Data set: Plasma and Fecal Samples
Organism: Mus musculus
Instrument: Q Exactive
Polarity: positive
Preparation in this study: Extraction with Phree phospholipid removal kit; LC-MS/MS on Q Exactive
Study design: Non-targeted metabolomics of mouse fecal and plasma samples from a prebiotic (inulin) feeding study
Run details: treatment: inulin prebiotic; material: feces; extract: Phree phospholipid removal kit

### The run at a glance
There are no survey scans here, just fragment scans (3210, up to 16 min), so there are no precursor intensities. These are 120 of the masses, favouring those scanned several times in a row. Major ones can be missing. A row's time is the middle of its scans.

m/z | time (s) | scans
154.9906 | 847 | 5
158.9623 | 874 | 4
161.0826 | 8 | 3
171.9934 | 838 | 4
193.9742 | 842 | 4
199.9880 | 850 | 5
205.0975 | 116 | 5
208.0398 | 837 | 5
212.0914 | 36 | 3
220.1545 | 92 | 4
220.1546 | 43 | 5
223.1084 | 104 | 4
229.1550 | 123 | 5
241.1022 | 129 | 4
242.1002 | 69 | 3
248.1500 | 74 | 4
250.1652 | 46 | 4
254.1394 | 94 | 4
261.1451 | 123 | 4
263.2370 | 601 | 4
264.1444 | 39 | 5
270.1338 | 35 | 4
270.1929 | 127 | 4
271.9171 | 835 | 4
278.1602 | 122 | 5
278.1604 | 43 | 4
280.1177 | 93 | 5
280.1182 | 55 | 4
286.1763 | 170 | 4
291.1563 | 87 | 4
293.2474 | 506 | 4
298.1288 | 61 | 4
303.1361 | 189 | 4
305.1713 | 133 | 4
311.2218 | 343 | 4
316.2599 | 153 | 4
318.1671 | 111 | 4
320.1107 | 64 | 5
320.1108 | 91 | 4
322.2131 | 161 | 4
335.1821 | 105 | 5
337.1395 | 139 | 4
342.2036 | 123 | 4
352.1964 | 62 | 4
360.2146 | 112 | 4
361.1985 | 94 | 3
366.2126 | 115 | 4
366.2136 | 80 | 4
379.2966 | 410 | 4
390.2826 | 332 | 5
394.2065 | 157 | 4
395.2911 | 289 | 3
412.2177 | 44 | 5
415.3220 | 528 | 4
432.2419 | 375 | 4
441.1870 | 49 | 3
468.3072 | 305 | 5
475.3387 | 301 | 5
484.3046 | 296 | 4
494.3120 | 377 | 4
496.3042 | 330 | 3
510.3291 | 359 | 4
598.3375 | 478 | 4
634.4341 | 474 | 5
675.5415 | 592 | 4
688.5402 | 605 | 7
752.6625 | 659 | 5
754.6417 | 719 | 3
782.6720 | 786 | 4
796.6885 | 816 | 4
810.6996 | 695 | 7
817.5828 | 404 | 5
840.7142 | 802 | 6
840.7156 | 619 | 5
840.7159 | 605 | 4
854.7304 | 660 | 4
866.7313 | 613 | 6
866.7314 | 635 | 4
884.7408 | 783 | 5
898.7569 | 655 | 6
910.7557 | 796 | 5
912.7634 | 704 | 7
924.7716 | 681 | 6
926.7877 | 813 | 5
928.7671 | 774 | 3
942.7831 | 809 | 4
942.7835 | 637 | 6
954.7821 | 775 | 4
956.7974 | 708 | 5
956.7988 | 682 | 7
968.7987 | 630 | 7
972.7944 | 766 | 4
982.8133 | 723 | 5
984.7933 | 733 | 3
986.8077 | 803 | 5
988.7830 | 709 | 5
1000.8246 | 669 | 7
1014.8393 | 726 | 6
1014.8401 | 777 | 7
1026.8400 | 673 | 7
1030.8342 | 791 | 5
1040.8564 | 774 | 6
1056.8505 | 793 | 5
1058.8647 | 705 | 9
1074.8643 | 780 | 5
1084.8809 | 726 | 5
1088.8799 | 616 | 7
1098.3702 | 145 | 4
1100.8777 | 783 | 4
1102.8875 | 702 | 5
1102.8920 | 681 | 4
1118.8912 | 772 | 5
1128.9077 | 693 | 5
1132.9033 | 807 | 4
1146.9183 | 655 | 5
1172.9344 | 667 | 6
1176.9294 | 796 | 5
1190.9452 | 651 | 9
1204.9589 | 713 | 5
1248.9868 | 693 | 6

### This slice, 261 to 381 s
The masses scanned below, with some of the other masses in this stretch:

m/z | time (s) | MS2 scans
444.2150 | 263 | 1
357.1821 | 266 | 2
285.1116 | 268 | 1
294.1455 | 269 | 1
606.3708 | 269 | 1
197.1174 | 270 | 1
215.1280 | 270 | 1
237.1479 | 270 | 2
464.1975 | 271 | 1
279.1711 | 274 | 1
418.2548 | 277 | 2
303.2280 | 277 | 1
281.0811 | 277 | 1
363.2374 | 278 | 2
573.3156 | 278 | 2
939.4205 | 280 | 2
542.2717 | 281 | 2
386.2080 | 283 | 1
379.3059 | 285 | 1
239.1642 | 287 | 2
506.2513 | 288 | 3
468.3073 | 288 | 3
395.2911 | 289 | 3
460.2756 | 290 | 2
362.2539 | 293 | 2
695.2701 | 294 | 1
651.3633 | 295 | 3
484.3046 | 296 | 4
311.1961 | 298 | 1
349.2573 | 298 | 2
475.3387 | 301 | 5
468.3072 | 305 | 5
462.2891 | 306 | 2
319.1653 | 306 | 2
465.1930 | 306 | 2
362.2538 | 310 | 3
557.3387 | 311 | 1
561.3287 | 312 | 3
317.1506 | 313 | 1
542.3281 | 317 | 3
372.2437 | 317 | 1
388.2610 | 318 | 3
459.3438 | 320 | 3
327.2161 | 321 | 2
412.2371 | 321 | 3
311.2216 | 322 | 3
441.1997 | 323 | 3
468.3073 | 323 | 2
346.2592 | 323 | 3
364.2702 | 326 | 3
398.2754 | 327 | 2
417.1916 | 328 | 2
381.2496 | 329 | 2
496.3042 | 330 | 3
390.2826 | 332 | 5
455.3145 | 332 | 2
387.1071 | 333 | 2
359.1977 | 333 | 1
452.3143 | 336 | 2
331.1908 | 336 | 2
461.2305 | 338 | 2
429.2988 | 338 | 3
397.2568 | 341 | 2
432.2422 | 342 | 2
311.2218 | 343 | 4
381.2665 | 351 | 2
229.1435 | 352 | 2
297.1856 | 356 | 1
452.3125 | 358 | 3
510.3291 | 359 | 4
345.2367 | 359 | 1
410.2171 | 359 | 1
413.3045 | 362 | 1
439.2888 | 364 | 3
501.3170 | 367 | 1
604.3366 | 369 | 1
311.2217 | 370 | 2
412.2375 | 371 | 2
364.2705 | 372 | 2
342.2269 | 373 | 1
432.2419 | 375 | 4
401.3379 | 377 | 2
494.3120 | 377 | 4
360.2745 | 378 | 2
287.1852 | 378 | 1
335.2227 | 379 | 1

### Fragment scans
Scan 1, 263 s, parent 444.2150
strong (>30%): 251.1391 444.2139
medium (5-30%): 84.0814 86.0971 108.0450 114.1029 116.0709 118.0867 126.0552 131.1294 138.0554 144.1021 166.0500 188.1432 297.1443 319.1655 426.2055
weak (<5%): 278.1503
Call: C23H30N3O6+; most likely C23H29N3O6 as [M+H]+. No structure assigned. Confidence 0.88. Class: Carboxylic acids and derivatives.
Peaks:
- 84.0814 C5H10N+
- 86.0971 C5H12N+
- 108.0450 C6H6NO+
- 114.1029 C5H12N3+
- 116.0709 C5H10NO2+
- 118.0867 C5H12NO2+
- 126.0552 C6H8NO2+
- 138.0554 C7H8NO2+
- 144.1021 C7H14NO2+
- 166.0500 C8H8NO3+
- 188.1432 C13H18N+
- 251.1391 C13H19N2O3+
- 278.1503 C14H20N3O3+
- 297.1443 C14H21N2O5+
- 319.1655 C17H23N2O4+
- 444.2139 C23H30N3O6+ (precursor)

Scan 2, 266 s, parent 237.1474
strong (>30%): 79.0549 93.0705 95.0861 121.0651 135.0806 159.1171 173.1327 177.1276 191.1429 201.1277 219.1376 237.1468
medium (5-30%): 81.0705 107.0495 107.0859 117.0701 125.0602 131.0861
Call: Mass differences fit H2O to 219.1376, CH2O2 to 191.1429, C2H4O2 to 177.1276, CH2O2 + H2O to 173.1327. Low-mass fragments fit 173.1327 C13H17+, 159.1171 C12H15+, 135.0806 C9H11O+, 131.0861 C10H11+, 125.0602 C7H9O2+, 121.0651 C8H9O+, 117.0701 C9H9+, 107.0859 C8H11+, 107.0495 C7H7O+, 95.0861 C7H11+, 93.0705 C7H9+, 81.0705 C6H9+, 79.0549 C6H7+.

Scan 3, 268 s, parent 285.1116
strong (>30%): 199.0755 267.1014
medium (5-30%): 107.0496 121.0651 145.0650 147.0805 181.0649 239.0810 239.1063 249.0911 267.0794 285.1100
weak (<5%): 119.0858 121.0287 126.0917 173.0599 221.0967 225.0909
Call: C17H17O4+; most likely C17H16O4 as [M+H]+. No structure assigned. Confidence 0.94.
Peaks:
- 107.0496 C7H7O+
- 119.0858 C9H11+
- 121.0287 C7H5O2+
- 121.0651 C8H9O+
- 145.0650 C10H9O+
- 147.0805 C10H11O+
- 181.0649 C13H9O+
- 199.0755 C13H11O2+
- 221.0967 C16H13O+
- 239.1063 C16H15O2+
- 249.0911 C17H13O2+
- 267.1014 C17H15O3+
- 285.1100 C17H17O4+ (precursor)

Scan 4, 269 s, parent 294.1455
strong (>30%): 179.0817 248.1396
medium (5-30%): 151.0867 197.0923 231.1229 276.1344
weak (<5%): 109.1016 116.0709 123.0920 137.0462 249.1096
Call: Ion C14H20N3O4+; neutral C14H19N3O4, RDBE 7; structure open.
Peaks:
- 123.0920 C7H11N2+
- 151.0867 C8H11N2O+
- 179.0817 C9H11N2O2+
- 197.0923 C9H13N2O3+
- 248.1396 C13H18N3O2+
- 276.1344 C14H18N3O3+

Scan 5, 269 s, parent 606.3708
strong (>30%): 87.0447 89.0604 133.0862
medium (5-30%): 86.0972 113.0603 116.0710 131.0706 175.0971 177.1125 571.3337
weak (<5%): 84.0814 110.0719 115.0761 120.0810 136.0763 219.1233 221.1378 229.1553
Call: C26H56NO14+; most likely C26H52O14 as [M+NH4]+. No structure assigned. Confidence 0.95.
Ranked candidates for C26H52O14 [M+NH4]+:
- 0.27 COC(=O)CCOCCOCCOCCOCCOCCOCCOCCOCCOCCOCCOCCO
- 0.04 OCCOCCOCCOCCOCCOCCOC=COCCOCCOCCOCCOCCOCCO (in silico)
- 0.03 CC(=O)OCCOCCOCCOCCOCCOCCOCCOCCOCCOCCOCCOCCO (in silico)
- 0.66 other
Peaks:
- 87.0447 C4H7O2+
- 89.0604 C4H9O2+
- 113.0603 C6H9O2+
- 131.0706 C6H11O3+
- 133.0862 C6H13O3+
- 175.0971 C8H15O4+
- 177.1125 C8H17O4+
- 219.1233 C10H19O5+
- 571.3337 C26H51O13+

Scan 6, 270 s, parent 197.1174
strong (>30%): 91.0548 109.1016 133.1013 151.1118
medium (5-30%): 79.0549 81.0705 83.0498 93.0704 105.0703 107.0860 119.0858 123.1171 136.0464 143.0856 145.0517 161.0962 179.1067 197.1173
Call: Ion formula C11H17O3+; adduct and structure open. Confidence 1.00.
Ranked candidates for C11H16O3 [M+H]+:
- 0.27 Loliolide, CC1(C)CC(O)CC2(C)OC(=O)C=C12
- 0.04 1-oxacyclododec-9-ene-2,12-dione, O=C1CC=CCCCCCCC(=O)O1
- 0.69 other
Peaks:
- 79.0549 C6H7+
- 81.0705 C6H9+
- 83.0498 C5H7O+
- 91.0548 C7H7+
- 93.0704 C7H9+
- 105.0703 C8H9+
- 107.0860 C8H11+
- 109.1016 C8H13+
- 119.0858 C9H11+
- 123.1171 C9H15+
- 133.1013 C10H13+
- 143.0856 C11H11+
- 151.1118 C10H15O+
- 161.0962 C11H13O+
- 179.1067 C11H15O2+
- 197.1173 C11H17O3+ (precursor)

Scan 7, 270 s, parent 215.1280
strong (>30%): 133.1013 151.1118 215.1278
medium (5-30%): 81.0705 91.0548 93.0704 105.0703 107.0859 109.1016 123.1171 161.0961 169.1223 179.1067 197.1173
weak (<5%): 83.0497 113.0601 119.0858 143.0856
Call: Formula C11H18O4, ion [M+H]+. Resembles 2-Undecenedioic acid (O=C(O)C=CCCCCCCCC(=O)O) but not peak for peak; possibly an isomer.
Peaks:
- 81.0705 C6H9+
- 83.0497 C5H7O+
- 91.0548 C7H7+
- 93.0704 C7H9+
- 105.0703 C8H9+
- 107.0859 C8H11+
- 109.1016 C8H13+
- 113.0601 C6H9O2+
- 123.1171 C9H15+
- 133.1013 C10H13+
- 151.1118 C10H15O+
- 215.1278 C11H19O4+ (precursor)

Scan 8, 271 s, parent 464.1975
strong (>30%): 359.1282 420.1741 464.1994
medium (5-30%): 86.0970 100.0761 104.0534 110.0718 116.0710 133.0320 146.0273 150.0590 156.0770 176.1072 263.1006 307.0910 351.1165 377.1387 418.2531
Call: Low-mass fragments fit 156.0770 C6H10N3O2+, 116.0710 C5H10NO2+, 100.0761 C5H10NO+, 86.0970 C5H12N+.

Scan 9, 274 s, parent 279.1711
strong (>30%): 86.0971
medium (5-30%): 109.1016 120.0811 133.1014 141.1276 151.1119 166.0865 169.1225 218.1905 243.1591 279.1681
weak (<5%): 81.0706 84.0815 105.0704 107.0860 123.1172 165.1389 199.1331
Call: C15H23N2O3+; most likely C15H22N2O3 as [M+H]+. No structure assigned. Confidence 0.92.
Ranked candidates for C15H22N2O3 [M+H]+:
- 0.09 H-Ile-Phe, CCC(C)C(N)C(=O)NC(Cc1ccccc1)C(=O)O
- 0.04 H-Leu-Phe-OH, CC(C)CC(N)C(=O)NC(Cc1ccccc1)C(=O)O
- 0.87 other
Peaks:
- 81.0706 C6H9+
- 84.0815 C5H10N+
- 86.0971 C5H12N+
- 109.1016 C8H13+
- 120.0811 C8H10N+
- 133.1014 C10H13+
- 141.1276 C9H17O+
- 151.1119 C10H15O+
- 165.1389 C10H17N2+
- 166.0865 C9H12NO2+
- 169.1225 C10H17O2+
- 279.1681 C15H23N2O3+ (precursor)

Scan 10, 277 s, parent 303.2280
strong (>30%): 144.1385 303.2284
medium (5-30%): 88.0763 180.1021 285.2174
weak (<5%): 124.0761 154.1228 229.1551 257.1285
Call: C15H31N2O4+; most likely C15H30N2O4 as [M+H]+. No structure assigned. Confidence 0.99.
Peaks:
- 88.0763 C4H10NO+
- 144.1385 C8H18NO+
- 154.1228 C9H16NO+
- 285.2174 C15H29N2O3+
- 303.2284 C15H31N2O4+ (precursor)

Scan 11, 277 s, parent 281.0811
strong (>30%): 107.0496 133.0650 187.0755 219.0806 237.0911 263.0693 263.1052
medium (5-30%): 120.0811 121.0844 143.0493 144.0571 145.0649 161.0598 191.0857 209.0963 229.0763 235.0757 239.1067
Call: C17H13O4+; most likely C17H12O4 as [M+H]+. No structure assigned. Confidence 0.89.
Peaks:
- 107.0496 C7H7O+
- 133.0650 C9H9O+
- 143.0493 C10H7O+
- 144.0571 C10H8O+•
- 145.0649 C10H9O+
- 161.0598 C10H9O2+
- 191.0857 C15H11+
- 209.0963 C15H13O+
- 219.0806 C16H11O+
- 235.0757 C16H11O2+
- 237.0911 C16H13O2+

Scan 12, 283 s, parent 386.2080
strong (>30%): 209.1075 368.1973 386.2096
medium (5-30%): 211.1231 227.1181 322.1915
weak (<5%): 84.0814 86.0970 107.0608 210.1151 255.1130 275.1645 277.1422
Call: Best formula C21H27N3O4 as [M+H]+; not identified further.
Peaks:
- 209.1075 C14H13N2+
- 211.1231 C14H15N2+
- 227.1181 C14H15N2O+
- 322.1915 C20H24N3O+
- 368.1973 C21H26N3O3+
- 386.2096 C21H28N3O4+ (precursor)

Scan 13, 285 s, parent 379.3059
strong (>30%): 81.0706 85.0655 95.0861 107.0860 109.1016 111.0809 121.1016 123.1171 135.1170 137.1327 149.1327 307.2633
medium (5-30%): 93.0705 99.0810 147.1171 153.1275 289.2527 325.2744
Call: Mass differences fit 3 H2O to 325.2744. Low-mass fragments fit 153.1275 C10H17O+, 149.1327 C11H17+, 147.1171 C11H15+, 137.1327 C10H17+, 135.1170 C10H15+, 123.1171 C9H15+, 121.1016 C9H13+, 111.0809 C7H11O+, 109.1016 C8H13+, 107.0860 C8H11+, 99.0810 C6H11O+, 95.0861 C7H11+, 93.0705 C7H9+, 85.0655 C5H9O+, 81.0706 C6H9+.

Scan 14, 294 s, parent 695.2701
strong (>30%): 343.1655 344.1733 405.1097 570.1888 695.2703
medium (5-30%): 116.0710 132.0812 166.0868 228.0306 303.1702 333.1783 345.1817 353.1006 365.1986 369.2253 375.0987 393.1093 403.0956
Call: Low-mass fragments fit 132.0812 C9H10N+, 116.0710 C5H10NO2+.

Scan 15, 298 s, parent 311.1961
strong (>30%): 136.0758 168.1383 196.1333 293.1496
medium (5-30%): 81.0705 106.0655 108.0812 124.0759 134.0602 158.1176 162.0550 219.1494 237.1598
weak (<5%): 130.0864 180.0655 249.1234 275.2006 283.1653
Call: C16H27N2O4+; most likely C16H26N2O4 as [M+H]+. No structure assigned. This ion alone may not settle the call. Confidence 0.90.
Peaks:
- 81.0705 C6H9+
- 106.0655 C7H8N+
- 108.0812 C7H10N+
- 124.0759 C7H10NO+
- 134.0602 C8H8NO+
- 136.0758 C8H10NO+
- 158.1176 C8H16NO2+
- 162.0550 C9H8NO2+
- 168.1383 C10H18NO+
- 180.0655 C9H10NO3+
- 196.1333 C11H18NO2+
- 219.1494 C13H19N2O+
- 237.1598 C13H21N2O2+
- 283.1653 C14H23N2O4+

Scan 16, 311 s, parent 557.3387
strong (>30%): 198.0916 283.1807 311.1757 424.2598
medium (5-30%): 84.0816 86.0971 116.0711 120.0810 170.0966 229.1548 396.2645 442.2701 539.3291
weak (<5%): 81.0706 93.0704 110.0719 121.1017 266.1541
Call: Mass differences fit H2O to 539.3291. Tentative formulas, best first: C35H45N2O4+, score 0.65. If right, neutral C35H44N2O4, [M+H]+. If C35H45N2O4+: assigned product ions: 539.3291 C35H43N2O3+, 311.1757 C19H23N2O2+, 283.1807 C18H23N2O+, 229.1548 C11H21N2O3+, 198.0916 C13H12NO+, 170.0966 C12H12N+, 120.0810 C8H10N+, 116.0711 C5H10NO2+, 86.0971 C5H12N+, 84.0816 C5H10N+.

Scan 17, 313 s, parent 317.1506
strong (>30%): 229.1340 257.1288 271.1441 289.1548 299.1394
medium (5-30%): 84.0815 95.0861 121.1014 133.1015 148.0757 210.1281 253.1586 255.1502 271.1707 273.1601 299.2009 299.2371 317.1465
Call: C17H21N2O4+; most likely C17H20N2O4 as [M+H]+. No structure assigned. Confidence 0.72.
Peaks:
- 84.0815 C5H10N+
- 95.0861 C7H11+
- 121.1014 C9H13+
- 133.1015 C10H13+
- 148.0757 C9H10NO+
- 210.1281 C15H16N+
- 229.1340 C14H17N2O+
- 255.1502 C16H19N2O+
- 257.1288 C15H17N2O2+
- 271.1441 C16H19N2O2+
- 273.1601 C16H21N2O2+
- 289.1548 C16H21N2O3+
- 299.1394 C17H19N2O3+
- 317.1465 C17H21N2O4+ (precursor)

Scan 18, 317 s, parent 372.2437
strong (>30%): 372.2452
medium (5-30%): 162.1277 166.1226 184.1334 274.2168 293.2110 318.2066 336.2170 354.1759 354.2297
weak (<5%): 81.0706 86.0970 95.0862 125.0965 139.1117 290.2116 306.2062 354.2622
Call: Low-mass fragments fit 162.1277 C11H16N+, 125.0965 C8H13O+, 95.0862 C7H11+, 86.0970 C5H12N+, 81.0706 C6H9+.

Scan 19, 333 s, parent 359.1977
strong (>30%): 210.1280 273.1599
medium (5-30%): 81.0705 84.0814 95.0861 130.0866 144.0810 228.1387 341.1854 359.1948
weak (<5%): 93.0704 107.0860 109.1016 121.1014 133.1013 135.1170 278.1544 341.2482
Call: Best ion formula, uncertain: C20H27N2O4+. A better scan would help confirm this. Confidence 0.87.
Peaks:
- 81.0705 C6H9+
- 84.0814 C5H10N+
- 95.0861 C7H11+
- 130.0866 C6H12NO2+
- 144.0810 C10H10N+
- 210.1280 C15H16N+
- 228.1387 C15H18NO+
- 273.1599 C16H21N2O2+
- 341.1854 C20H25N2O3+
- 359.1948 C20H27N2O4+ (precursor)

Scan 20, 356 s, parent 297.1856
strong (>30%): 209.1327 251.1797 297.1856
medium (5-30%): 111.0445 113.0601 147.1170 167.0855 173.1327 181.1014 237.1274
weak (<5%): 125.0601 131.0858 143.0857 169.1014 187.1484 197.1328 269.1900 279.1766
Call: [M+H]+ of C20H24O2; a weak lead is CC(C)c1ccc2c(c1)CCC1C3=C(CCC21C)C(=O)OC3 or something close to it. Confidence 0.52.
Ranked candidates for C20H24O2 [M+H]+:
- 0.26 CC(C)c1ccc2c(c1)CCC1C3=C(CCC21C)C(=O)OC3
- 0.74 other
Peaks:
- 111.0445 C6H7O2+
- 113.0601 C6H9O2+
- 143.0857 C11H11+
- 147.1170 C11H15+
- 167.0855 C13H11+
- 173.1327 C13H17+
- 181.1014 C14H13+
- 187.1484 C14H19+
- 197.1328 C15H17+
- 209.1327 C16H17+
- 237.1274 C17H17O+
- 251.1797 C19H23+
- 297.1856 C20H25O2+ (precursor)

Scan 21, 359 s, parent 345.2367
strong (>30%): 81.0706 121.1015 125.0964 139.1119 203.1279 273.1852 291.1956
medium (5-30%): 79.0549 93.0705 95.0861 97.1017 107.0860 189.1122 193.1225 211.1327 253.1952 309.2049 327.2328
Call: Low-mass fragments fit 139.1119 C9H15O+, 125.0964 C8H13O+, 121.1015 C9H13+, 107.0860 C8H11+, 97.1017 C7H13+, 95.0861 C7H11+, 93.0705 C7H9+, 81.0706 C6H9+, 79.0549 C6H7+.

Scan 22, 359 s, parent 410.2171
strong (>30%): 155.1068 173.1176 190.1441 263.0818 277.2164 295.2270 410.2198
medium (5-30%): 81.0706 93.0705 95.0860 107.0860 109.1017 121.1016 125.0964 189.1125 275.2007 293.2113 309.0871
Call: Best formula C21H31NO7 as [M+H]+; not identified further.
Peaks:
- 81.0706 C6H9+
- 93.0705 C7H9+
- 95.0860 C7H11+
- 107.0860 C8H11+
- 109.1017 C8H13+
- 121.1016 C9H13+
- 125.0964 C8H13O+
- 155.1068 C9H15O2+
- 173.1176 C9H17O3+
- 189.1125 C9H17O4+
- 190.1441 C9H20NO3+
- 275.2007 C18H27O2+
- 277.2164 C18H29O2+
- 293.2113 C18H29O3+
- 295.2270 C18H31O3+
- 410.2198 C21H32NO7+ (precursor)

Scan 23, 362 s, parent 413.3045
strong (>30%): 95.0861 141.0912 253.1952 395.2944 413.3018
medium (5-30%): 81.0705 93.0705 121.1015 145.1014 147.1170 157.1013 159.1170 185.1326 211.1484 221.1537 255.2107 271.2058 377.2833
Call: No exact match. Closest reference: 9-acetyl-17-hydroxy-10,14-dimethyl-20-oxahexacyclo[11.9.0.0<2,10>.0<4,9>.0<14, 19>.0<19,21>]docosane, CC(=O)C12CCCCC1CC1C3CC4OC45CC(O)CCC5(C)C3CCC12C ([M+H-H2O]+ 369.2788), shifted by +44.0262 (+C2H4O). (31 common, 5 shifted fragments) That gives C27H41O3+. The scaffold is a hypothesis.
Peaks:
- 81.0705 C6H9+
- 93.0705 C7H9+
- 95.0861 C7H11+
- 121.1015 C9H13+
- 145.1014 C11H13+
- 147.1170 C11H15+
- 157.1013 C12H13+
- 159.1170 C12H15+
- 185.1326 C14H17+
- 211.1484 C16H19+
- 221.1537 C14H21O2+
- 271.2058 C19H27O+
- 377.2833 C27H37O+
- 395.2944 C27H39O2+
- 413.3018 C27H41O3+ (precursor)

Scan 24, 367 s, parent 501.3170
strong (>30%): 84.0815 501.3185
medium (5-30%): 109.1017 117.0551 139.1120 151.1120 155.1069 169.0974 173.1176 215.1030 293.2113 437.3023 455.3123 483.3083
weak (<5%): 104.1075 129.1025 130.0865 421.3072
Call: Best formula C25H44N2O8 as [M+H]+; not identified further.
Peaks:
- 84.0815 C5H10N+
- 109.1017 C8H13+
- 117.0551 C5H9O3+
- 139.1120 C9H15O+
- 151.1120 C10H15O+
- 155.1069 C9H15O2+
- 169.0974 C8H13N2O2+
- 173.1176 C9H17O3+
- 215.1030 C9H15N2O4+
- 293.2113 C18H29O3+
- 437.3023 C24H41N2O5+
- 455.3123 C24H43N2O6+
- 483.3083 C25H43N2O7+
- 501.3185 C25H45N2O8+ (precursor)

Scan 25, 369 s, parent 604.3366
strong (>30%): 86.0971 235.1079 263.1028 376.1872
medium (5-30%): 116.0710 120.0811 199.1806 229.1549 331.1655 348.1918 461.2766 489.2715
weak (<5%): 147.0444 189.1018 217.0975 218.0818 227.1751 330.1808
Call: C30H46N5O8+; most likely C30H45N5O8 as [M+H]+. No structure assigned. Confidence 0.97.
Peaks:
- 86.0971 C5H12N+
- 116.0710 C5H10NO2+
- 120.0811 C8H10N+
- 199.1806 C11H23N2O+
- 217.0975 C12H13N2O2+
- 229.1549 C11H21N2O3+
- 235.1079 C12H15N2O3+
- 263.1028 C13H15N2O4+
- 330.1808 C18H24N3O3+
- 331.1655 C18H23N2O4+
- 348.1918 C18H26N3O4+
- 376.1872 C19H26N3O5+
- 461.2766 C24H37N4O5+
- 489.2715 C25H37N4O6+

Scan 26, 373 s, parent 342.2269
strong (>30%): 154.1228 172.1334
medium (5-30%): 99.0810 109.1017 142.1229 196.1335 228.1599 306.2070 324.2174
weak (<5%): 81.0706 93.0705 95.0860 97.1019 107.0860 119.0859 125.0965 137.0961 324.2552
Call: C18H32NO5+; most likely C18H31NO5 as [M+H]+. No structure assigned. Confidence 0.94.
Ranked candidates for C18H31NO5 [M+H]+:
- 0.12 O=C(O)CCCCCCCC(=O)NCC1(CC(=O)O)CCCCC1 (in silico)
- 0.88 other
Peaks:
- 95.0860 C7H11+
- 99.0810 C6H11O+
- 109.1017 C8H13+
- 125.0965 C8H13O+
- 142.1229 C8H16NO+
- 154.1228 C9H16NO+
- 172.1334 C9H18NO2+
- 196.1335 C11H18NO2+
- 228.1599 C12H22NO3+
- 306.2070 C18H28NO3+
- 324.2174 C18H30NO4+

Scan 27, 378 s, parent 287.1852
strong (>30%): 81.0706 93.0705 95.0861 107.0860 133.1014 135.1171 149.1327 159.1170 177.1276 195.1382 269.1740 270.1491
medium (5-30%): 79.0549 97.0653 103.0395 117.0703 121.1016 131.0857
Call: Ion formula C15H27O5+; adduct and structure open. Confidence 0.97.
Peaks:
- 79.0549 C6H7+
- 81.0706 C6H9+
- 93.0705 C7H9+
- 95.0861 C7H11+
- 97.0653 C6H9O+
- 103.0395 C4H7O3+
- 107.0860 C8H11+
- 117.0703 C9H9+
- 121.1016 C9H13+
- 131.0857 C10H11+
- 133.1014 C10H13+
- 135.1171 C10H15+
- 149.1327 C11H17+
- 159.1170 C12H15+
- 177.1276 C12H17O+
- 195.1382 C12H19O2+
- 269.1740 C15H25O4+

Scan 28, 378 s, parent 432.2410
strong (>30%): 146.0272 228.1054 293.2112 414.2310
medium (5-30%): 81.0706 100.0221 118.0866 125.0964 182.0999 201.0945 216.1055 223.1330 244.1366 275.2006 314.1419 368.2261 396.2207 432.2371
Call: C21H38NO6S+; most likely C21H37NO6S as [M+H]+. No structure assigned. Confidence 0.91.
Ranked candidates for C21H37NO6S [M+H]+:
- 0.13 CCCCCC(O)C(C=CC(=O)CCCCCCCC(=O)O)SCC(N)C(=O)O (in silico)
- 0.07 CCCCCC1OC1C(CC(=O)CCCCCCCC(=O)O)SCC(N)C(=O)O (in silico)
- 0.80 other
Peaks:
- 81.0706 C6H9+
- 100.0221 C4H6NS+
- 118.0866 C5H12NO2+
- 125.0964 C8H13O+
- 146.0272 C5H8NO2S+
- 182.0999 C10H16NS+
- 201.0945 C10H17O2S+
- 216.1055 C10H18NO2S+
- 223.1330 C13H19O3+
- 228.1054 C11H18NO2S+
- 244.1366 C12H22NO2S+
- 275.2006 C18H27O2+
- 293.2112 C18H29O3+
- 314.1419 C15H24NO4S+
- 368.2261 C20H34NO3S+
- 396.2207 C21H34NO4S+
- 414.2310 C21H36NO5S+

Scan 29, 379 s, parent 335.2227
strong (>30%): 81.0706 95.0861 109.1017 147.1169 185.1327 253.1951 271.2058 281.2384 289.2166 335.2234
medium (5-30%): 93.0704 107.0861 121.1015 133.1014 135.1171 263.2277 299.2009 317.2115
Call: C20H31O4+; most likely C20H30O4 as [M+H]+. No structure assigned. Confidence 0.92.
Ranked candidates for C20H30O4 [M+H]+:
- 0.08 Agathic acid, C=C1CCC2C(C)(C(=O)O)CCCC2(C)C1CCC(C)=CC(=O)O
- 0.08 C=CC1(C)CC(O)C2(CCC3C(C)(C(=O)O)CCCC3(C)C2=O)C1
- 0.07 CC1(C(=O)O)CCCC2(C)C3CCC4CC3(CCC12)CC4C(=O)O
- 0.77 other
Peaks:
- 81.0706 C6H9+
- 93.0704 C7H9+
- 95.0861 C7H11+
- 107.0861 C8H11+
- 109.1017 C8H13+
- 121.1015 C9H13+
- 133.1014 C10H13+
- 135.1171 C10H15+
- 147.1169 C11H15+
- 185.1327 C14H17+
- 253.1951 C19H25+
- 271.2058 C19H27O+
- 289.2166 C19H29O2+
- 299.2009 C20H27O2+
- 317.2115 C20H29O3+
- 335.2234 C20H31O4+ (precursor)

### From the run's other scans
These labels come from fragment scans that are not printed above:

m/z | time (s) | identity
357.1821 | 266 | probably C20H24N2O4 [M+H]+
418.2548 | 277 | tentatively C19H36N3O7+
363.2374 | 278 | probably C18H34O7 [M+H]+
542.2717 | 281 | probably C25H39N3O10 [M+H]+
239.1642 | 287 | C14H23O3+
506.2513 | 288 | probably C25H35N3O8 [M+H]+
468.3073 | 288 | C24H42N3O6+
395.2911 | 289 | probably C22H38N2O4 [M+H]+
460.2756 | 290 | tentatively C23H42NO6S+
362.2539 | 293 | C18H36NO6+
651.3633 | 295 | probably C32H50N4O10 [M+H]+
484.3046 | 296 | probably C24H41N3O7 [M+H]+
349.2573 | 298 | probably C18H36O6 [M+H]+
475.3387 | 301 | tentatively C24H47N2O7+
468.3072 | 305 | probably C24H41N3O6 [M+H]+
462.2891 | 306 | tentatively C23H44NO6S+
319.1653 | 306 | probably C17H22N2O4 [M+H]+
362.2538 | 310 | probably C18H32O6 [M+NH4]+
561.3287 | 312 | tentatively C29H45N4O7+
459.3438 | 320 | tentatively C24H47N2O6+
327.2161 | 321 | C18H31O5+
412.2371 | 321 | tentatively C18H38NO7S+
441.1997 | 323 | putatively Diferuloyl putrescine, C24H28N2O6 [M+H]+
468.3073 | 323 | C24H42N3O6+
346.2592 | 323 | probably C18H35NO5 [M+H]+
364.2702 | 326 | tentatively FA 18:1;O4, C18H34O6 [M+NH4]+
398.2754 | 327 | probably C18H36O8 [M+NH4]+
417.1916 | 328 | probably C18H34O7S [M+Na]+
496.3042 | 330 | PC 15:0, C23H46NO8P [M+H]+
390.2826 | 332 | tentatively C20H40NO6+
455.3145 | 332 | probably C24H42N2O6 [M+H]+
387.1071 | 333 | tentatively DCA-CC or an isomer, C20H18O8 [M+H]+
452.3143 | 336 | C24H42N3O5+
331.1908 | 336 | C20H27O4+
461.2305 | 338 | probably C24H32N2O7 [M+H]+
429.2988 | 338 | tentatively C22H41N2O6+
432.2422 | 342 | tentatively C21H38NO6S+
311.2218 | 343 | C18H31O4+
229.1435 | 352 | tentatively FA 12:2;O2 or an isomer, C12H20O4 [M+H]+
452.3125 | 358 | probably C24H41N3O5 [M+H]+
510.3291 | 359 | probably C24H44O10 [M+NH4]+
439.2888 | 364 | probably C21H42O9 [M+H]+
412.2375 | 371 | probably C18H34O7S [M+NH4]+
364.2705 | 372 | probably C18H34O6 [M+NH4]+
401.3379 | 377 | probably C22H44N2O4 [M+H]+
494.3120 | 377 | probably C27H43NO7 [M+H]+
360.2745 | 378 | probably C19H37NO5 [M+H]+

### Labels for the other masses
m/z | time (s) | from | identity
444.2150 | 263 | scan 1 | probably C23H29N3O6 [M+H]+
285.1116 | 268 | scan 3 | probably C17H16O4 [M+H]+
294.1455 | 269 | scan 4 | C14H20N3O4+
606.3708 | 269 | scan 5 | probably C26H52O14 [M+NH4]+
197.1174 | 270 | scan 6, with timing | probably [M+H-H2O]+ of the molecule that gives 215.1280 (tentatively 2-Undecenedioic acid or an isomer)
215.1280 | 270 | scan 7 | tentatively 2-Undecenedioic acid or an isomer, C11H18O4 [M+H]+
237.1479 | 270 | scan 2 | unknown
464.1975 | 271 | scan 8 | unknown
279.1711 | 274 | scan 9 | probably C15H22N2O3 [M+H]+
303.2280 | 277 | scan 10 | probably C15H30N2O4 [M+H]+
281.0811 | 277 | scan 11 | probably C17H12O4 [M+H]+
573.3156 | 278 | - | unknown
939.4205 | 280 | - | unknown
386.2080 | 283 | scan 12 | probably C21H27N3O4 [M+H]+
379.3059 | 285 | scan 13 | unknown
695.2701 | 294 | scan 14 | unknown
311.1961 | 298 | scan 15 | probably C16H26N2O4 [M+H]+
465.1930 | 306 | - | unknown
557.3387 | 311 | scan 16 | unknown
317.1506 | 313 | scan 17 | probably C17H20N2O4 [M+H]+
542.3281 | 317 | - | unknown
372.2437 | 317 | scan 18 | unknown
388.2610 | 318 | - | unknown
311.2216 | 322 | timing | probably [M+H-2H2O]+ of the molecule that gives 364.2702 (tentatively FA 18:1;O4)
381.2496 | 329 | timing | probably [M+H]+ of the molecule that gives 398.2754 (C18H36O8)
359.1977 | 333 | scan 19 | tentatively C20H27N2O4+
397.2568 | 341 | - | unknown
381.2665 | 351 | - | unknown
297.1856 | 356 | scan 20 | tentatively CC(C)c1ccc2c(c1)CCC1C3=C(CCC21C)C(=O)OC3 or an isomer, C20H24O2 [M+H]+
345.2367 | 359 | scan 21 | unknown
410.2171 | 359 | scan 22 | probably C21H31NO7 [M+H]+
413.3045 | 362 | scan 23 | C27H41O3+
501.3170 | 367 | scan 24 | probably C25H44N2O8 [M+H]+
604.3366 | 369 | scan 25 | probably C30H45N5O8 [M+H]+
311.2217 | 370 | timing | probably [M+H-2H2O]+ of the molecule that gives 364.2705 (C18H34O6)
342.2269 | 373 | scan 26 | probably C18H31NO5 [M+H]+
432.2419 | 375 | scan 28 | probably C21H37NO6S [M+H]+
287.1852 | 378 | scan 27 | C15H27O5+
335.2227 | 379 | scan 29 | probably C20H30O4 [M+H]+

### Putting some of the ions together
- At 270 s, 2 masses probably come from one molecule, tentatively 2-Undecenedioic acid or an isomer (C11H18O4): 215.1280 [M+H]+ and 197.1174 [M+H-H2O]+.
- At 326 s, 2 masses probably come from one molecule, tentatively FA 18:1;O4 (C18H34O6): 364.2702 [M+NH4]+ and 311.2216 [M+H-2H2O]+.
- At 327 s, 2 masses probably come from one molecule, C18H36O8: 398.2754 [M+NH4]+ and 381.2496 [M+H]+.
- At 372 s, 2 masses probably come from one molecule, C18H34O6: 364.2705 [M+NH4]+ and 311.2217 [M+H-2H2O]+.